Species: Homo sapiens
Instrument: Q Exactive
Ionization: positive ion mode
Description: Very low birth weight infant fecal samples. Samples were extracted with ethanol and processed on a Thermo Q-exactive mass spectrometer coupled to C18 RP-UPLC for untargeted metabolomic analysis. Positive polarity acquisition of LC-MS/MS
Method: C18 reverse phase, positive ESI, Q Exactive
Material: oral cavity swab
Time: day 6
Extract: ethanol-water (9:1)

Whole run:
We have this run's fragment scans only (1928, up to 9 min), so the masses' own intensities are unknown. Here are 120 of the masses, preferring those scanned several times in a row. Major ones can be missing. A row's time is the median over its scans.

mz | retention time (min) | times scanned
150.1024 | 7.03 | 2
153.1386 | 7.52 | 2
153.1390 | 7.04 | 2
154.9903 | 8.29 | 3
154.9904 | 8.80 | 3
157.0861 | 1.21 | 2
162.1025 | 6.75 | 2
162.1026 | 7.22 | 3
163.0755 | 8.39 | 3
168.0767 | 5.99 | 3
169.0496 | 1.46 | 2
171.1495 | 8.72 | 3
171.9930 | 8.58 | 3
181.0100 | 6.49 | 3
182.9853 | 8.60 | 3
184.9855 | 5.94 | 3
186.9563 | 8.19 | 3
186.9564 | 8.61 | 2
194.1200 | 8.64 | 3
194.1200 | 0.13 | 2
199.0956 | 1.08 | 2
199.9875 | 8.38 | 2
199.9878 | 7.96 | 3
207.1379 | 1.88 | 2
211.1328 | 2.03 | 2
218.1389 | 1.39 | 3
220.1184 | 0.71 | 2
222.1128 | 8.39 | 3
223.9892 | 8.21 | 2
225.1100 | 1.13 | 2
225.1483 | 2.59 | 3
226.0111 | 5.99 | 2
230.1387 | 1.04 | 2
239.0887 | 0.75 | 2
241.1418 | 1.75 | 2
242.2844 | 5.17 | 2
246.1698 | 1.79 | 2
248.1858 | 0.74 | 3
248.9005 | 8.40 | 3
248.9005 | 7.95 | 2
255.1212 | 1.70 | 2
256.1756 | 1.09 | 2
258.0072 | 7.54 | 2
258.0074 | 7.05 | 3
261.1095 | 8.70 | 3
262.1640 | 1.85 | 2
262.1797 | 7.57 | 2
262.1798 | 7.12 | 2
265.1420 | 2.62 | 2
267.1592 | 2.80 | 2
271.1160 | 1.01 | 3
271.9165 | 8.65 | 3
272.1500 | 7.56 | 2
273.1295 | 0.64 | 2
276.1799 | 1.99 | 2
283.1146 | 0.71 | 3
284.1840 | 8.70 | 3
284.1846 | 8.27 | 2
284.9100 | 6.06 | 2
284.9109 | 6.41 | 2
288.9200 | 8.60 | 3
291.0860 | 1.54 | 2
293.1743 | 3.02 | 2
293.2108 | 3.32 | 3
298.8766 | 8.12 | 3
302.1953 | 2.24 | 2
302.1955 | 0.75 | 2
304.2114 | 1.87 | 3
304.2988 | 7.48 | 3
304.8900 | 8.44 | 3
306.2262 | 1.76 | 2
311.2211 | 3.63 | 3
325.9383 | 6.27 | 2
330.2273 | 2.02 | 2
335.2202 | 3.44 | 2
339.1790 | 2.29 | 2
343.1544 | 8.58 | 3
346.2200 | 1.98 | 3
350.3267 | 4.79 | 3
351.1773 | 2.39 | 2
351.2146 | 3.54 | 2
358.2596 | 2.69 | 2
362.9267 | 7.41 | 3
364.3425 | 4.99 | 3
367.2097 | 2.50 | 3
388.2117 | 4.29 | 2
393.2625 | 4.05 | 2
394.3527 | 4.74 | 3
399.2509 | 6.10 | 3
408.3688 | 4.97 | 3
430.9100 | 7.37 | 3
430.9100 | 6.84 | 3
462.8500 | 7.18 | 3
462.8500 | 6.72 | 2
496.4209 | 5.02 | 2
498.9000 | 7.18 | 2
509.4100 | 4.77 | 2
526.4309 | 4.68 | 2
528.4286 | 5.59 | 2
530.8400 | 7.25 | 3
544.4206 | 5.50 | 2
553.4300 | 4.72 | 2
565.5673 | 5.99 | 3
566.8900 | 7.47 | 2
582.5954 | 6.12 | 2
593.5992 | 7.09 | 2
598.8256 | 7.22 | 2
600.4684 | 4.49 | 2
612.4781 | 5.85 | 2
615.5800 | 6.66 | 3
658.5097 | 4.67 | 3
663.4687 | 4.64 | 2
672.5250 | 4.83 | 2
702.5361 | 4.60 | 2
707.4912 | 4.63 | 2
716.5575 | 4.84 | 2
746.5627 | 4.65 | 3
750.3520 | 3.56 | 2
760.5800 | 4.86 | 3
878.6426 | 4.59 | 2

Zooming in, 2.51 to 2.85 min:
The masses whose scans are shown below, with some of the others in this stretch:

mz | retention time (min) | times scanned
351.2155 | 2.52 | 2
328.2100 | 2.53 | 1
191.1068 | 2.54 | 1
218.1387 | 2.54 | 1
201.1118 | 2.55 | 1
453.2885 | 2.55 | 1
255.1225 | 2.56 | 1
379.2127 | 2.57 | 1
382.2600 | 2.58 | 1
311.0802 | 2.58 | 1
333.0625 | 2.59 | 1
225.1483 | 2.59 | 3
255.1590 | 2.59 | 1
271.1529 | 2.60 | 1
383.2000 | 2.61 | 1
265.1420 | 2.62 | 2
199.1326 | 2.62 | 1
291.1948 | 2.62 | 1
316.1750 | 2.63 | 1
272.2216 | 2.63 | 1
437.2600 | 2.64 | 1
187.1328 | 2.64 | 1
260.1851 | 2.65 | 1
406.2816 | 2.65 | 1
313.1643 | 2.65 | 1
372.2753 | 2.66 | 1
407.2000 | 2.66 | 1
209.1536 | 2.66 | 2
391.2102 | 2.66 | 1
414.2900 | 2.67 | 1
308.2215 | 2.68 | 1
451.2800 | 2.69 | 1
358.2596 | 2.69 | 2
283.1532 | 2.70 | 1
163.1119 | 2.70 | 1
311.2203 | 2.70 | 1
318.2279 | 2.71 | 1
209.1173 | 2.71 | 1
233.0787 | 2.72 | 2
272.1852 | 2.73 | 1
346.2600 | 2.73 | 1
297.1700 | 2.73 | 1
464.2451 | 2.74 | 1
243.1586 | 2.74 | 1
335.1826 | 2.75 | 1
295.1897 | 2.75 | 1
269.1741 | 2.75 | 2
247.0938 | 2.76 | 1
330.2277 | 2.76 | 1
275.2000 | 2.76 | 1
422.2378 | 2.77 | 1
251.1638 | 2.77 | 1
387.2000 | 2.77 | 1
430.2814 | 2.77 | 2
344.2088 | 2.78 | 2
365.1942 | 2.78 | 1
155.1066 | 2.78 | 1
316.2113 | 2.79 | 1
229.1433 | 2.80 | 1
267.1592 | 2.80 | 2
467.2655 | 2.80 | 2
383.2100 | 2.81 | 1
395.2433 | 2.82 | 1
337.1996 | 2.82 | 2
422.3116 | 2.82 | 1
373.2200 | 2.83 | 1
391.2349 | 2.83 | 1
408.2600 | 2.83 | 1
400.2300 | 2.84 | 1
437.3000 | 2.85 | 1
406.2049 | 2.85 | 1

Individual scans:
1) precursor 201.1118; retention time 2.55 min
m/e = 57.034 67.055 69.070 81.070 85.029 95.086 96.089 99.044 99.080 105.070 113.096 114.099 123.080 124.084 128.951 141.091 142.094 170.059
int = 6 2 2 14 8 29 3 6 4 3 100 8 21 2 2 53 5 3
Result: C10H17O4+; most likely C10H16O4 as [M+H]+. No structure assigned. Estimated probability 0.87.
Peak formulas, by exact mass:
  141.091: C8H13O2+ (loss of C2H4O2)
  123.080: C8H11O+ (loss of C2H6O3)
  113.096: C7H13O+ (loss of C3H4O3)
  99.080: C6H11O+ (loss of C4H6O3)
  99.044: C5H7O2+ (loss of C5H10O2)
  95.086: C7H11+ (loss of C3H6O4)
  85.029: C4H5O2+ (loss of C6H12O2)
  81.070: C6H9+ (loss of C4H8O4)
  57.034: C3H5O+ (loss of C7H12O3)

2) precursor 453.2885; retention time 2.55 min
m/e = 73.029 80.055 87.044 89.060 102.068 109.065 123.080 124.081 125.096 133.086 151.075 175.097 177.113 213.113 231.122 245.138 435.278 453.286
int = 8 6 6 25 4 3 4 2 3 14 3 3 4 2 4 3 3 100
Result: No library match. Formula candidates: C22H45O7S+, score 0.15. Neutral losses: H2O to 435.278. Fragments with one fitting formula: 125.096 C8H13O+, 109.065 C7H9O+, 89.060 C4H9O2+, 87.044 C4H7O2+, 73.029 C3H5O2+. Commonly read as 89.060 (polyethylene glycol unit), though other structures fit.

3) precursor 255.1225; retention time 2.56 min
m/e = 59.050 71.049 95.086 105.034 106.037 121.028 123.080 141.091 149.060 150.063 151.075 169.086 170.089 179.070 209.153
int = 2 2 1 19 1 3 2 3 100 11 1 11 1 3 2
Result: [M+H]+ of C13H18O5, probably 2-[2-(2-hydroxyethoxy)ethoxy]ethyl benzoate, O=C(OCCOCCOCCO)c1ccccc1. Estimated probability 0.79.
Peak formulas, by exact mass:
  169.086: C9H13O3+ (loss of C4H6O2)
  149.060: C9H9O2+ (loss of C4H10O3)
  105.034: C7H5O+ benzoyl
Candidates for C13H18O5 [M+H]+, with the chance of each:
  2-[2-(2-hydroxyethoxy)ethoxy]ethyl benzoate, O=C(OCCOCCOCCO)c1ccccc1: 79%
  something else: 21%

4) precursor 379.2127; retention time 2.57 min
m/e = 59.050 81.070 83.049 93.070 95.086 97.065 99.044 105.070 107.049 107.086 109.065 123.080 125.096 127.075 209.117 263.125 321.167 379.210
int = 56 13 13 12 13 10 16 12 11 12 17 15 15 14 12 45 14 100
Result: Best ion formula, uncertain: C21H31O6+. A better scan would help confirm this. Estimated probability 0.57.
Peak formulas, by exact mass:
  379.210: C21H31O6+ (precursor)
  209.117: C12H17O3+ (loss of C9H14O3)
  127.075: C7H11O2+
  125.096: C8H13O+
  123.080: C8H11O+
  109.065: C7H9O+
  107.086: C8H11+
  107.049: C7H7O+
  105.070: C8H9+
  99.044: C5H7O2+
  97.065: C6H9O+
  95.086: C7H11+
  93.070: C7H9+
  83.049: C5H7O+
  81.070: C6H9+
  59.050: C3H7O+

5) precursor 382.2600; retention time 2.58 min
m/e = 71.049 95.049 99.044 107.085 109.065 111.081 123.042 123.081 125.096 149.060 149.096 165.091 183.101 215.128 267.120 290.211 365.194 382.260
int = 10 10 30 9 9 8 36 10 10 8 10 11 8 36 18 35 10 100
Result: Best ion formula, uncertain: C21H36NO5+. Estimated probability 0.73.
Peak formulas, by exact mass:
  382.260: C21H36NO5+ (precursor)
  290.211: C18H28NO2+ (loss of C3H8O3)
  215.128: C11H19O4+ (loss of C10H17NO)
  183.101: C10H15O3+ (loss of C11H21NO2)
  165.091: C10H13O2+
  149.096: C10H13O+
  149.060: C9H9O2+
  125.096: C8H13O+
  123.081: C8H11O+
  111.081: C7H11O+
  109.065: C7H9O+
  107.085: C8H11+
  99.044: C5H7O2+
  95.049: C6H7O+
  71.049: C4H7O+

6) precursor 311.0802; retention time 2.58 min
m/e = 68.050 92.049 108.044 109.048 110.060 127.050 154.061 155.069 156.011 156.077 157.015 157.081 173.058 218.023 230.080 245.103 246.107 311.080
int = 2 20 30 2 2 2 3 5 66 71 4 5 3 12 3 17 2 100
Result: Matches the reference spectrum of Sulfadimethoxine. Formula C12H14N4O4S, ion [M+H]+, structure COc1cc(NS(=O)(=O)c2ccc(N)cc2)nc(OC)n1. Could also be Sulfadoxine (COc1ncnc(NS(=O)(=O)c2ccc(N)cc2)c1OC).
Peak formulas, by exact mass:
  311.080: C12H15N4O4S+ (precursor)
  245.103: C12H13N4O2+ (loss of H2O2S)
  218.023: C6H8N3O4S+ (loss of C6H7N)
  156.077: C6H10N3O2+ (loss of C6H5NO2S)
  156.011: C6H6NO2S+ (loss of C6H9N3O2)
  154.061: C6H8N3O2+ (loss of C6H7NO2S)
  127.050: C5H7N2O2+ (loss of C7H8N2O2S)
  110.060: C6H8NO+
  108.044: C6H6NO+
  92.049: C6H6N+

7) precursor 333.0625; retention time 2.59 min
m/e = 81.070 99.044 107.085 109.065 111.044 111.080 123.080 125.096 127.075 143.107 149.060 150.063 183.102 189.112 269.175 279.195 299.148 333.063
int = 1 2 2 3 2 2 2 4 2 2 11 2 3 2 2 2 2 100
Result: Appears at about the same time as scan 6, and together they fit one molecule, C12H14N4O4S, as [M+H]+ there and [M+Na]+ here. [M+Na]+ of C12H14N4O4S; probably Sulfadimethoxine, COc1cc(NS(=O)(=O)c2ccc(N)cc2)nc(OC)n1 or a near isomer. This ion alone may not settle the call. Estimated probability 0.76.
Peak formulas, by exact mass:
  333.063: C12H14N4NaO4S+ (precursor)
  183.102: C11H14NNa+•
  149.060: C9H9O2+ (loss of C3H5N4NaO2S)
  127.075: C7H11O2+
  125.096: C8H13O+
  123.080: C8H11O+
  111.080: C7H11O+
  111.044: C6H7O2+
  109.065: C7H9O+
  107.085: C8H11+
  99.044: C5H7O2+
  81.070: C6H9+

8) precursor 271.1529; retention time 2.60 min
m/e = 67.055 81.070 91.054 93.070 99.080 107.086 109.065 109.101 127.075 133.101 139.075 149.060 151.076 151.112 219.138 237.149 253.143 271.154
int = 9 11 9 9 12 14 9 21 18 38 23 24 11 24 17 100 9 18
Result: Best ion formula, uncertain: C14H23O5+. A better scan would help confirm this. Estimated probability 0.68.
Peak formulas, by exact mass:
  271.154: C14H23O5+ (precursor)
  253.143: C14H21O4+ (loss of H2O)
  151.112: C10H15O+ (loss of C4H8O4)
  151.076: C9H11O2+ (loss of C5H12O3)
  149.060: C9H9O2+
  139.075: C8H11O2+ (loss of C6H12O3)
  133.101: C10H13+ (loss of C4H10O5)
  127.075: C7H11O2+ (loss of C7H12O3)
  109.101: C8H13+ (loss of C6H10O5)
  109.065: C7H9O+ (loss of C7H14O4)
  107.086: C8H11+ (loss of C6H12O5)
  99.080: C6H11O+ (loss of C8H12O4)
  93.070: C7H9+ (loss of C7H14O5)
  91.054: C7H7+ (loss of C7H16O5)
  81.070: C6H9+ (loss of C8H14O5)
  67.055: C5H7+

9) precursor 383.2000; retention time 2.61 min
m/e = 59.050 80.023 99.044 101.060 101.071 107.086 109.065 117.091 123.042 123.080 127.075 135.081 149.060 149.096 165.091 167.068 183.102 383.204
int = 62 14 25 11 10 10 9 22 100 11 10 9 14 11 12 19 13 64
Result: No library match. Formula: undetermined. Fragments with one fitting formula: 135.081 C9H11O+, 117.091 C6H13O2+, 109.065 C7H9O+, 107.086 C8H11+, 101.071 C4H9N2O+, 101.060 C5H9O2+, 59.050 C3H7O+.

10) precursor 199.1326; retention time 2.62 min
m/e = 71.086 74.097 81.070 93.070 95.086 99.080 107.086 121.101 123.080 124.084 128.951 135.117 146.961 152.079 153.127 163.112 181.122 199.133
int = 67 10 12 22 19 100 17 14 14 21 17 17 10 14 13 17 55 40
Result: The ion is C11H19O3+. Estimated probability 1.00.
Peak formulas, by exact mass:
  199.133: C11H19O3+ (precursor)
  181.122: C11H17O2+ (loss of H2O)
  163.112: C11H15O+ (loss of 2 H2O)
  153.127: C10H17O+ (loss of CH2O2)
  135.117: C10H15+ (loss of CH2O2 + H2O)
  123.080: C8H11O+ (loss of C3H8O2)
  121.101: C9H13+ (loss of C2H6O3)
  107.086: C8H11+ (loss of C3H8O3)
  99.080: C6H11O+ (loss of C5H8O2)
  95.086: C7H11+ (loss of C4H8O3)
  93.070: C7H9+ (loss of C4H10O3)
  81.070: C6H9+ (loss of C5H10O3)
  71.086: C5H11+ (loss of C6H8O3)

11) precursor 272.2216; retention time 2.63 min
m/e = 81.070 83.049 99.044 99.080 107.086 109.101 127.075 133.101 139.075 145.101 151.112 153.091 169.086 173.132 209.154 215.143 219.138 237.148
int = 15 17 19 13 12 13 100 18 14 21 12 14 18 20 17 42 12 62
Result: C15H30NO3+; most likely C15H26O3 as [M+NH4]+. No structure assigned. Estimated probability 0.81.
Peak formulas, by exact mass:
  209.154: C13H21O2+
  173.132: C13H17+
  145.101: C11H13+
  139.075: C8H11O2+
  133.101: C10H13+
  127.075: C7H11O2+ (loss of C8H19NO)
  109.101: C8H13+ (loss of C7H17NO3)
  107.086: C8H11+
  99.080: C6H11O+ (loss of C9H19NO2)
  99.044: C5H7O2+ (loss of C10H23NO)
  83.049: C5H7O+ (loss of C10H23NO2)
  81.070: C6H9+ (loss of C9H21NO3)

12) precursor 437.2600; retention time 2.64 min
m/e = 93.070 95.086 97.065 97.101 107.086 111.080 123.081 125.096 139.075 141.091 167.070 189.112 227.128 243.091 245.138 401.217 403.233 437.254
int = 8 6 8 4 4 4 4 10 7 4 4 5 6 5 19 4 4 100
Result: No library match. Formula candidates: C18H37N4O8+, score 0.19. Fragments with one fitting formula: 123.081 C8H11O+, 107.086 C8H11+, 97.101 C7H13+, 97.065 C6H9O+, 95.086 C7H11+, 93.070 C7H9+.

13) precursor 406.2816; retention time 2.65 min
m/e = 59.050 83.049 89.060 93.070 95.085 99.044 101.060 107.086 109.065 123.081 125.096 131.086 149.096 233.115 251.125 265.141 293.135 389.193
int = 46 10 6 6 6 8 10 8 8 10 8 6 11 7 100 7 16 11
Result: Best ion formula, uncertain: C20H40NO7+. A better scan would help confirm this. Some main peaks are unassigned, so the spectrum may be mixed.

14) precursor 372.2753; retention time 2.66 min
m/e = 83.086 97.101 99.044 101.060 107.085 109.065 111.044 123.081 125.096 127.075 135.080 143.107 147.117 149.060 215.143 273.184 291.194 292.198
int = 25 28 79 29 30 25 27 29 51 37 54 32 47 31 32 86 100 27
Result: C20H38NO5+; most likely C20H34O5 as [M+NH4]+. No structure assigned. A better scan would help confirm this. Estimated probability 0.77.
Peak formulas, by exact mass:
  291.194: C18H27O3+
  273.184: C18H25O2+
  149.060: C9H9O2+
  147.117: C11H15+
  143.107: C8H15O2+
  135.080: C9H11O+
  127.075: C7H11O2+
  125.096: C8H13O+
  123.081: C8H11O+
  111.044: C6H7O2+
  109.065: C7H9O+
  107.085: C8H11+
  101.060: C5H9O2+
  99.044: C5H7O2+
  97.101: C7H13+
  83.086: C6H11+

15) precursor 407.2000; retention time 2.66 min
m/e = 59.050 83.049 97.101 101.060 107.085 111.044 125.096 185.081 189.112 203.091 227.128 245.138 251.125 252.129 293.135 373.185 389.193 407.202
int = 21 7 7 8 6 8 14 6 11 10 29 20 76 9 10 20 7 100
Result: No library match. Formula: undetermined. Fragments with one fitting formula: 107.085 C8H11+, 97.101 C7H13+, 83.049 C5H7O+, 59.050 C3H7O+.

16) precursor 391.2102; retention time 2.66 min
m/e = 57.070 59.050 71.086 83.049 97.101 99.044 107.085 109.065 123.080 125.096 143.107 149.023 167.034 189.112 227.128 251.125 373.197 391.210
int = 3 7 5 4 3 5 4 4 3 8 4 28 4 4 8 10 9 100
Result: C20H32NaO6+; most likely C20H32O6 as [M+Na]+. No structure assigned. Estimated probability 0.73.
Peak formulas, by exact mass:
  391.210: C20H32NaO6+ (precursor)
  373.197: C20H30NaO5+ (loss of H2O)
  251.125: C12H20NaO4+ (loss of C8H12O2)
  227.128: C12H19O4+ (loss of C8H13NaO2)
  189.112: C9H17O4+
  167.034: C8H7O4+
  149.023: C8H5O3+
  143.107: C8H15O2+
  125.096: C8H13O+
  123.080: C8H11O+
  109.065: C7H9O+
  107.085: C8H11+
  99.044: C5H7O2+
  97.101: C7H13+
  83.049: C5H7O+
  71.086: C5H11+
  59.050: C3H7O+
  57.070: C4H9+

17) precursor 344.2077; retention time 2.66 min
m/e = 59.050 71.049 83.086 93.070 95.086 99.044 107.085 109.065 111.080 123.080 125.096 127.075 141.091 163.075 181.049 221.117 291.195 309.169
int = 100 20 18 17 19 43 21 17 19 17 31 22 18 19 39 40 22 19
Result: C17H30NO6+; most likely C17H26O6 as [M+NH4]+. No structure assigned. A better scan would help confirm this. Estimated probability 0.81.
Peak formulas, by exact mass:
  309.169: C17H25O5+ (loss of H2O + NH3)
  181.049: C9H9O4+
  163.075: C10H11O2+
  141.091: C8H13O2+
  127.075: C7H11O2+
  125.096: C8H13O+
  123.080: C8H11O+
  111.080: C7H11O+
  109.065: C7H9O+
  107.085: C8H11+
  99.044: C5H7O2+
  95.086: C7H11+
  93.070: C7H9+
  83.086: C6H11+
  71.049: C4H7O+
  59.050: C3H7O+

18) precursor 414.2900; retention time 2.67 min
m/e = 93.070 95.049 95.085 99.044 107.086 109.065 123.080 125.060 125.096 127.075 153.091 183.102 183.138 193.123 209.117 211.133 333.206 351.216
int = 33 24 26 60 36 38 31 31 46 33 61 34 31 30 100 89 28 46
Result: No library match. Formula: undetermined. Fragments with one fitting formula: 109.065 C7H9O+, 107.086 C8H11+, 95.085 C7H11+, 93.070 C7H9+.

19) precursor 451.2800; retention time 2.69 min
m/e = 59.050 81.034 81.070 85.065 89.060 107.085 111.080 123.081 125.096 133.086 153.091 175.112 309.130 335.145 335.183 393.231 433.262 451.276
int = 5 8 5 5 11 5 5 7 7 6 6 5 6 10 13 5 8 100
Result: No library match. Formula: undetermined. Fragments with one fitting formula: 125.096 C8H13O+, 123.081 C8H11O+, 107.085 C8H11+, 89.060 C4H9O2+, 81.070 C6H9+, 81.034 C5H5O+, 59.050 C3H7O+. Commonly read as 89.060 (polyethylene glycol unit), though other structures fit.

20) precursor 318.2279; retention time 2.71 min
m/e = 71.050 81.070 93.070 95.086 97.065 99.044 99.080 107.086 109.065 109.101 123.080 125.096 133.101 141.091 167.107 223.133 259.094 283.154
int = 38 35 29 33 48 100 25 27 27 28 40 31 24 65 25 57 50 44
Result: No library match. Formula candidates: C16H32NO5+, score 0.58. Assuming C16H32NO5+: assigned ions: 223.133 C13H19O3+, 167.107 C10H15O2+, 141.091 C8H13O2+, 133.101 C10H13+, 125.096 C8H13O+, 123.080 C8H11O+, 109.101 C8H13+, 109.065 C7H9O+, 107.086 C8H11+, 99.080 C6H11O+, 99.044 C5H7O2+, 97.065 C6H9O+, 95.086 C7H11+, 93.070 C7H9+, 81.070 C6H9+, 71.050 C4H7O+.

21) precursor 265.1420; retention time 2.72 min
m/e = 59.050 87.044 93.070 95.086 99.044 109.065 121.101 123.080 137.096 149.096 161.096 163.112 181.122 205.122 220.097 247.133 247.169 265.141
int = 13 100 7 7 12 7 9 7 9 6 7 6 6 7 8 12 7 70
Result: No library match. Formula candidates: C15H21O4+, score 0.79. Assuming C15H21O4+: assigned product ions: 247.133 C15H19O3+, 205.122 C13H17O2+, 181.122 C11H17O2+, 163.112 C11H15O+, 161.096 C11H13O+, 149.096 C10H13O+, 137.096 C9H13O+, 123.080 C8H11O+, 121.101 C9H13+, 109.065 C7H9O+, 99.044 C5H7O2+, 95.086 C7H11+, 93.070 C7H9+, 87.044 C4H7O2+, 59.050 C3H7O+.

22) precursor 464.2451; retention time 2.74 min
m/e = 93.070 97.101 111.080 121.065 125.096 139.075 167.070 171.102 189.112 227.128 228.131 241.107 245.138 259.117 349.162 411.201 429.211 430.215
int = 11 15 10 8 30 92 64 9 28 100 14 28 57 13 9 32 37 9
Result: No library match. Formula candidates: C25H38NO5S+, score 0.17. Fragments with one fitting formula: 171.102 C9H15O3+, 125.096 C8H13O+, 121.065 C8H9O+, 97.101 C7H13+, 93.070 C7H9+.

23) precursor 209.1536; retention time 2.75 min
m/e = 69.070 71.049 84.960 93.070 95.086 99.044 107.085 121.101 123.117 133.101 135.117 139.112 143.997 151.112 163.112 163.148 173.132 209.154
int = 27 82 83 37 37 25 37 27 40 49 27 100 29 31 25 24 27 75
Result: C13H21O2+; most likely C13H20O2 as [M+H]+. No structure assigned. Estimated probability 0.84.
Peak formulas, by exact mass:
  209.154: C13H21O2+ (precursor)
  173.132: C13H17+ (loss of 2 H2O)
  163.148: C12H19+ (loss of CH2O2)
  163.112: C11H15O+ (loss of C2H6O)
  151.112: C10H15O+ (loss of C3H6O)
  139.112: C9H15O+ (loss of C4H6O)
  135.117: C10H15+ (loss of C3H6O2)
  133.101: C10H13+ (loss of C3H8O2)
  123.117: C9H15+ (loss of C4H6O2)
  121.101: C9H13+ (loss of C4H8O2)
  107.085: C8H11+ (loss of C5H10O2)
  99.044: C5H7O2+ (loss of C8H14)
  95.086: C7H11+ (loss of C6H10O2)
  93.070: C7H9+ (loss of C6H12O2)
  71.049: C4H7O+ (loss of C9H14O)
  69.070: C5H9+ (loss of C8H12O2)

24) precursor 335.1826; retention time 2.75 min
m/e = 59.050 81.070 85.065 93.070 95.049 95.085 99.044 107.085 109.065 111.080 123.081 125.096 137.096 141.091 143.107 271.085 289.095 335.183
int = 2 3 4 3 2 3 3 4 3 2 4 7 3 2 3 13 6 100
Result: C17H28NaO5+; most likely C17H28O5 as [M+Na]+. No structure assigned. A better scan would help confirm this. Estimated probability 0.73.
Peak formulas, by exact mass:
  335.183: C17H28NaO5+ (precursor)
  143.107: C8H15O2+ (loss of C9H13NaO3)
  141.091: C8H13O2+ (loss of C9H15NaO3)
  137.096: C9H13O+ (loss of C8H15NaO4)
  125.096: C8H13O+
  123.081: C8H11O+
  111.080: C7H11O+
  109.065: C7H9O+
  107.085: C8H11+
  99.044: C5H7O2+
  95.085: C7H11+
  95.049: C6H7O+
  93.070: C7H9+
  85.065: C5H9O+
  81.070: C6H9+
  59.050: C3H7O+

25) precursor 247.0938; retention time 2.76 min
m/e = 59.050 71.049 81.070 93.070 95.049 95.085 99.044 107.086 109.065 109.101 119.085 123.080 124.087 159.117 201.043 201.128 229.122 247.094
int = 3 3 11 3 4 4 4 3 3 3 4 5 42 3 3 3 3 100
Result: Best ion formula, uncertain: C12H16NaO4+.

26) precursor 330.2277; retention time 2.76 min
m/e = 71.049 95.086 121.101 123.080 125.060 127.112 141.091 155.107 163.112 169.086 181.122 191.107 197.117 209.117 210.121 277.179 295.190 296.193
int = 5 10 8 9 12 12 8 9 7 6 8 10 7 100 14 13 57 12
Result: Elutes with scan 24, and together they fit one molecule, C17H28O5, as [M+Na]+ there and [M+NH4]+ here. So this ion is probably C17H32NO5+.

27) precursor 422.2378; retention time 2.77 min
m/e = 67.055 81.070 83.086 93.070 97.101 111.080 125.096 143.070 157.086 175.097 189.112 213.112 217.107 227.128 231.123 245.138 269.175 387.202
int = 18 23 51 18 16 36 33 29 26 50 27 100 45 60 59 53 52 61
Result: Best ion formula, uncertain: C19H36NO9+.
Peak formulas, by exact mass:
  387.202: C19H31O8+ (loss of H2O + NH3)
  269.175: C15H25O4+ (loss of C4H11NO5)
  245.138: C12H21O5+ (loss of C7H15NO4)
  231.123: C11H19O5+ (loss of C8H17NO4)
  227.128: C12H19O4+ (loss of C7H17NO5)
  217.107: C10H17O5+
  213.112: C11H17O4+
  189.112: C9H17O4+
  175.097: C8H15O4+
  157.086: C8H13O3+
  143.070: C7H11O3+
  125.096: C8H13O+
  111.080: C7H11O+
  97.101: C7H13+
  93.070: C7H9+
  83.086: C6H11+
  81.070: C6H9+
  67.055: C5H7+

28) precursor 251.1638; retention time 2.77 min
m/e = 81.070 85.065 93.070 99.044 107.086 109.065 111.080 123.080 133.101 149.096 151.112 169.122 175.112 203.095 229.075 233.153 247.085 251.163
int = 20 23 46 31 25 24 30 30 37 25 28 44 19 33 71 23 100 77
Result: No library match. Formula: undetermined. Neutral losses: H2O to 233.153. Fragments with one fitting formula: 151.112 C10H15O+, 133.101 C10H13+, 111.080 C7H11O+, 109.065 C7H9O+, 107.086 C8H11+, 93.070 C7H9+, 85.065 C5H9O+, 81.070 C6H9+.

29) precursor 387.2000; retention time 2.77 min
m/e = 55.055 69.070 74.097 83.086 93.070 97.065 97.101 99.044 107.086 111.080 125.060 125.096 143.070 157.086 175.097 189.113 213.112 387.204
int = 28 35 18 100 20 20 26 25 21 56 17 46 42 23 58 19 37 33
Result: C19H31O8+; most likely C19H30O8 as [M+H]+. No structure assigned. A better scan would help confirm this. Estimated probability 0.70.
Peak formulas, by exact mass:
  387.204: C19H31O8+ (precursor)
  213.112: C11H17O4+ (loss of C8H14O4)
  189.113: C9H17O4+ (loss of C10H14O4)
  175.097: C8H15O4+
  157.086: C8H13O3+
  143.070: C7H11O3+
  125.096: C8H13O+
  125.060: C7H9O2+
  111.080: C7H11O+
  107.086: C8H11+
  99.044: C5H7O2+
  97.101: C7H13+
  97.065: C6H9O+
  93.070: C7H9+
  83.086: C6H11+
  69.070: C5H9+
  55.055: C4H7+

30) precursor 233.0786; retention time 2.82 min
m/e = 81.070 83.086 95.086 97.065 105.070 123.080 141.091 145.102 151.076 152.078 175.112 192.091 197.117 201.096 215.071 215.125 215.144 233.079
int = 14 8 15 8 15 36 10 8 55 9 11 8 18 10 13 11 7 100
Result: C11H14NaO4+; most likely C11H14O4 as [M+Na]+. No structure assigned. Estimated probability 0.77.
Peak formulas, by exact mass:
  233.079: C11H14NaO4+ (precursor)
  151.076: C9H11O2+ (loss of C2H3NaO2)
  141.091: C8H13O2+ (loss of C3HNaO2)
  123.080: C8H11O+ (loss of C3H3NaO3)
  105.070: C8H9+ (loss of C3H5NaO4)
  97.065: C6H9O+ (loss of C5H5NaO3)
  95.086: C7H11+ (loss of C4H3NaO4)
  83.086: C6H11+ (loss of C5H3NaO4)
  81.070: C6H9+ (loss of C5H5NaO4)
Candidates for C11H14O4 [M+Na]+, with the chance of each:
  COc1ccc(CCC(=O)O)cc1OC: 14%
  something else: 86%

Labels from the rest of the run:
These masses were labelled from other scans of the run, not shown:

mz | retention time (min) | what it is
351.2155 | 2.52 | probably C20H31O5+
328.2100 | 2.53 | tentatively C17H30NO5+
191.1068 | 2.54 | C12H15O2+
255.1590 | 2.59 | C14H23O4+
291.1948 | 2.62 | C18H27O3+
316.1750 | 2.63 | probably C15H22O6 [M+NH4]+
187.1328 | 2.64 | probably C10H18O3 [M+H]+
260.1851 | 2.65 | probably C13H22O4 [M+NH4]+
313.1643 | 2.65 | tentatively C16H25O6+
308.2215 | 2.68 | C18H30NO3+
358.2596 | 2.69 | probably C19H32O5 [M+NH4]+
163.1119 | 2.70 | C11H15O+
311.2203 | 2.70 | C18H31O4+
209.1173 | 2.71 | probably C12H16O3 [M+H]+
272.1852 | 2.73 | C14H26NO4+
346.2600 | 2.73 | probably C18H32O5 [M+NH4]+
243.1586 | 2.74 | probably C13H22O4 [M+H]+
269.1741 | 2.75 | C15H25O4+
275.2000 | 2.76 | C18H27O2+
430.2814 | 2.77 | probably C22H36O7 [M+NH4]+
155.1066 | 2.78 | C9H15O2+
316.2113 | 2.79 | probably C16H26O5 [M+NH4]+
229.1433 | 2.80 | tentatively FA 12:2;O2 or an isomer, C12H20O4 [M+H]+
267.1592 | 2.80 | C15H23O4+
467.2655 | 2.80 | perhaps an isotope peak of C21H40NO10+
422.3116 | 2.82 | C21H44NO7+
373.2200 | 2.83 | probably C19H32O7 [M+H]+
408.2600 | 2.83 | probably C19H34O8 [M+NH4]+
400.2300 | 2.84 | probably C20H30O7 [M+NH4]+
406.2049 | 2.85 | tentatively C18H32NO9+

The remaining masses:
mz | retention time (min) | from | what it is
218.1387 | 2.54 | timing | probably [M+NH4]+ of the molecule that gives 201.1118 (C10H16O4)
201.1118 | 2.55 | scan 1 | probably C10H16O4 [M+H]+
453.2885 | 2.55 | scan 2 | unlabelled
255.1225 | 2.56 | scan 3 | likely 2-[2-(2-hydroxyethoxy)ethoxy]ethyl benzoate, C13H18O5 [M+H]+, usually a lab contaminant
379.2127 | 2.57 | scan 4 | tentatively C21H31O6+
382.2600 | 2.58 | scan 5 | tentatively C21H36NO5+
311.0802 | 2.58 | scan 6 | putatively Sulfadimethoxine or an isomer, C12H14N4O4S [M+H]+, often an added standard
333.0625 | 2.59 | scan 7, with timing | probably [M+Na]+ of the molecule that gives 311.0802 (putatively Sulfadimethoxine or an isomer), often an added standard
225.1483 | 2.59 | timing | probably [M+H-H2O]+ of the molecule that gives 260.1851 (C13H22O4)
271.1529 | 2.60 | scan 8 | tentatively C14H23O5+
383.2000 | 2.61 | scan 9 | unlabelled
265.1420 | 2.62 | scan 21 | unlabelled
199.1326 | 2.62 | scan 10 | C11H19O3+
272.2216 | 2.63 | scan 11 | probably C15H26O3 [M+NH4]+
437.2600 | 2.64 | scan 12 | unlabelled
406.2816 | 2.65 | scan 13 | tentatively C20H40NO7+ (the spectrum may be mixed)
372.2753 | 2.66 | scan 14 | probably C20H34O5 [M+NH4]+
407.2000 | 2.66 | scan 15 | unlabelled
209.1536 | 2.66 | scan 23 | probably C13H20O2 [M+H]+
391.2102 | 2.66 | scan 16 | probably C20H32O6 [M+Na]+
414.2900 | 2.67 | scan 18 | unlabelled
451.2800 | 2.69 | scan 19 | unlabelled
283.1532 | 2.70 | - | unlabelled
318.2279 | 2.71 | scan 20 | unlabelled
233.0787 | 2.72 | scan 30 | probably C11H14O4 [M+Na]+
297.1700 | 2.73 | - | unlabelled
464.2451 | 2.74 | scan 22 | unlabelled
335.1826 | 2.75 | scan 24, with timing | probably [M+Na]+ of the molecule that gives 330.2277 (C17H28O5)
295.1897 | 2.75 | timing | probably [M+H-H2O]+ of the molecule that gives 330.2277 (C17H28O5)
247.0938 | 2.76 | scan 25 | tentatively C12H16NaO4+
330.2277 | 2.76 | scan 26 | probably C17H28O5 [M+NH4]+ (the spectrum may be mixed)
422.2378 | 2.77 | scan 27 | tentatively C19H36NO9+
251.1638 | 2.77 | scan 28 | unlabelled
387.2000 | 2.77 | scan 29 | probably C19H30O8 [M+H]+
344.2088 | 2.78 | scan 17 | probably C17H26O6 [M+NH4]+
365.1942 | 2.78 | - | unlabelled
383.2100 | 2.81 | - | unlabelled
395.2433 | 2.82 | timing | probably [M+H-H2O]+ of the molecule that gives 430.2814 (C22H36O7)
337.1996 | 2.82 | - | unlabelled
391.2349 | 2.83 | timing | probably [M+H]+ of the molecule that gives 408.2600 (C19H34O8)
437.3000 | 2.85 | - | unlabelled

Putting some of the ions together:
- At 2.55 min, 2 masses probably come from one molecule, C10H16O4: 201.1118 [M+H]+ and 218.1387 [M+NH4]+.
- At 2.58 min, 2 masses probably come from one molecule, putatively Sulfadimethoxine or an isomer (C12H14N4O4S), often an added standard: 311.0802 [M+H]+ and 333.0625 [M+Na]+.
- At 2.65 min, 2 masses probably come from one molecule, C13H22O4: 260.1851 [M+NH4]+ and 225.1483 [M+H-H2O]+.
- At 2.76 min, 3 masses probably come from one molecule, C17H28O5: 330.2277 [M+NH4]+, 335.1826 [M+Na]+ and 295.1897 [M+H-H2O]+.
- At 2.77 min, 2 masses probably come from one molecule, C22H36O7: 430.2814 [M+NH4]+ and 395.2433 [M+H-H2O]+.
- At 2.83 min, 2 masses probably come from one molecule, C19H34O8: 408.2600 [M+NH4]+ and 391.2349 [M+H]+.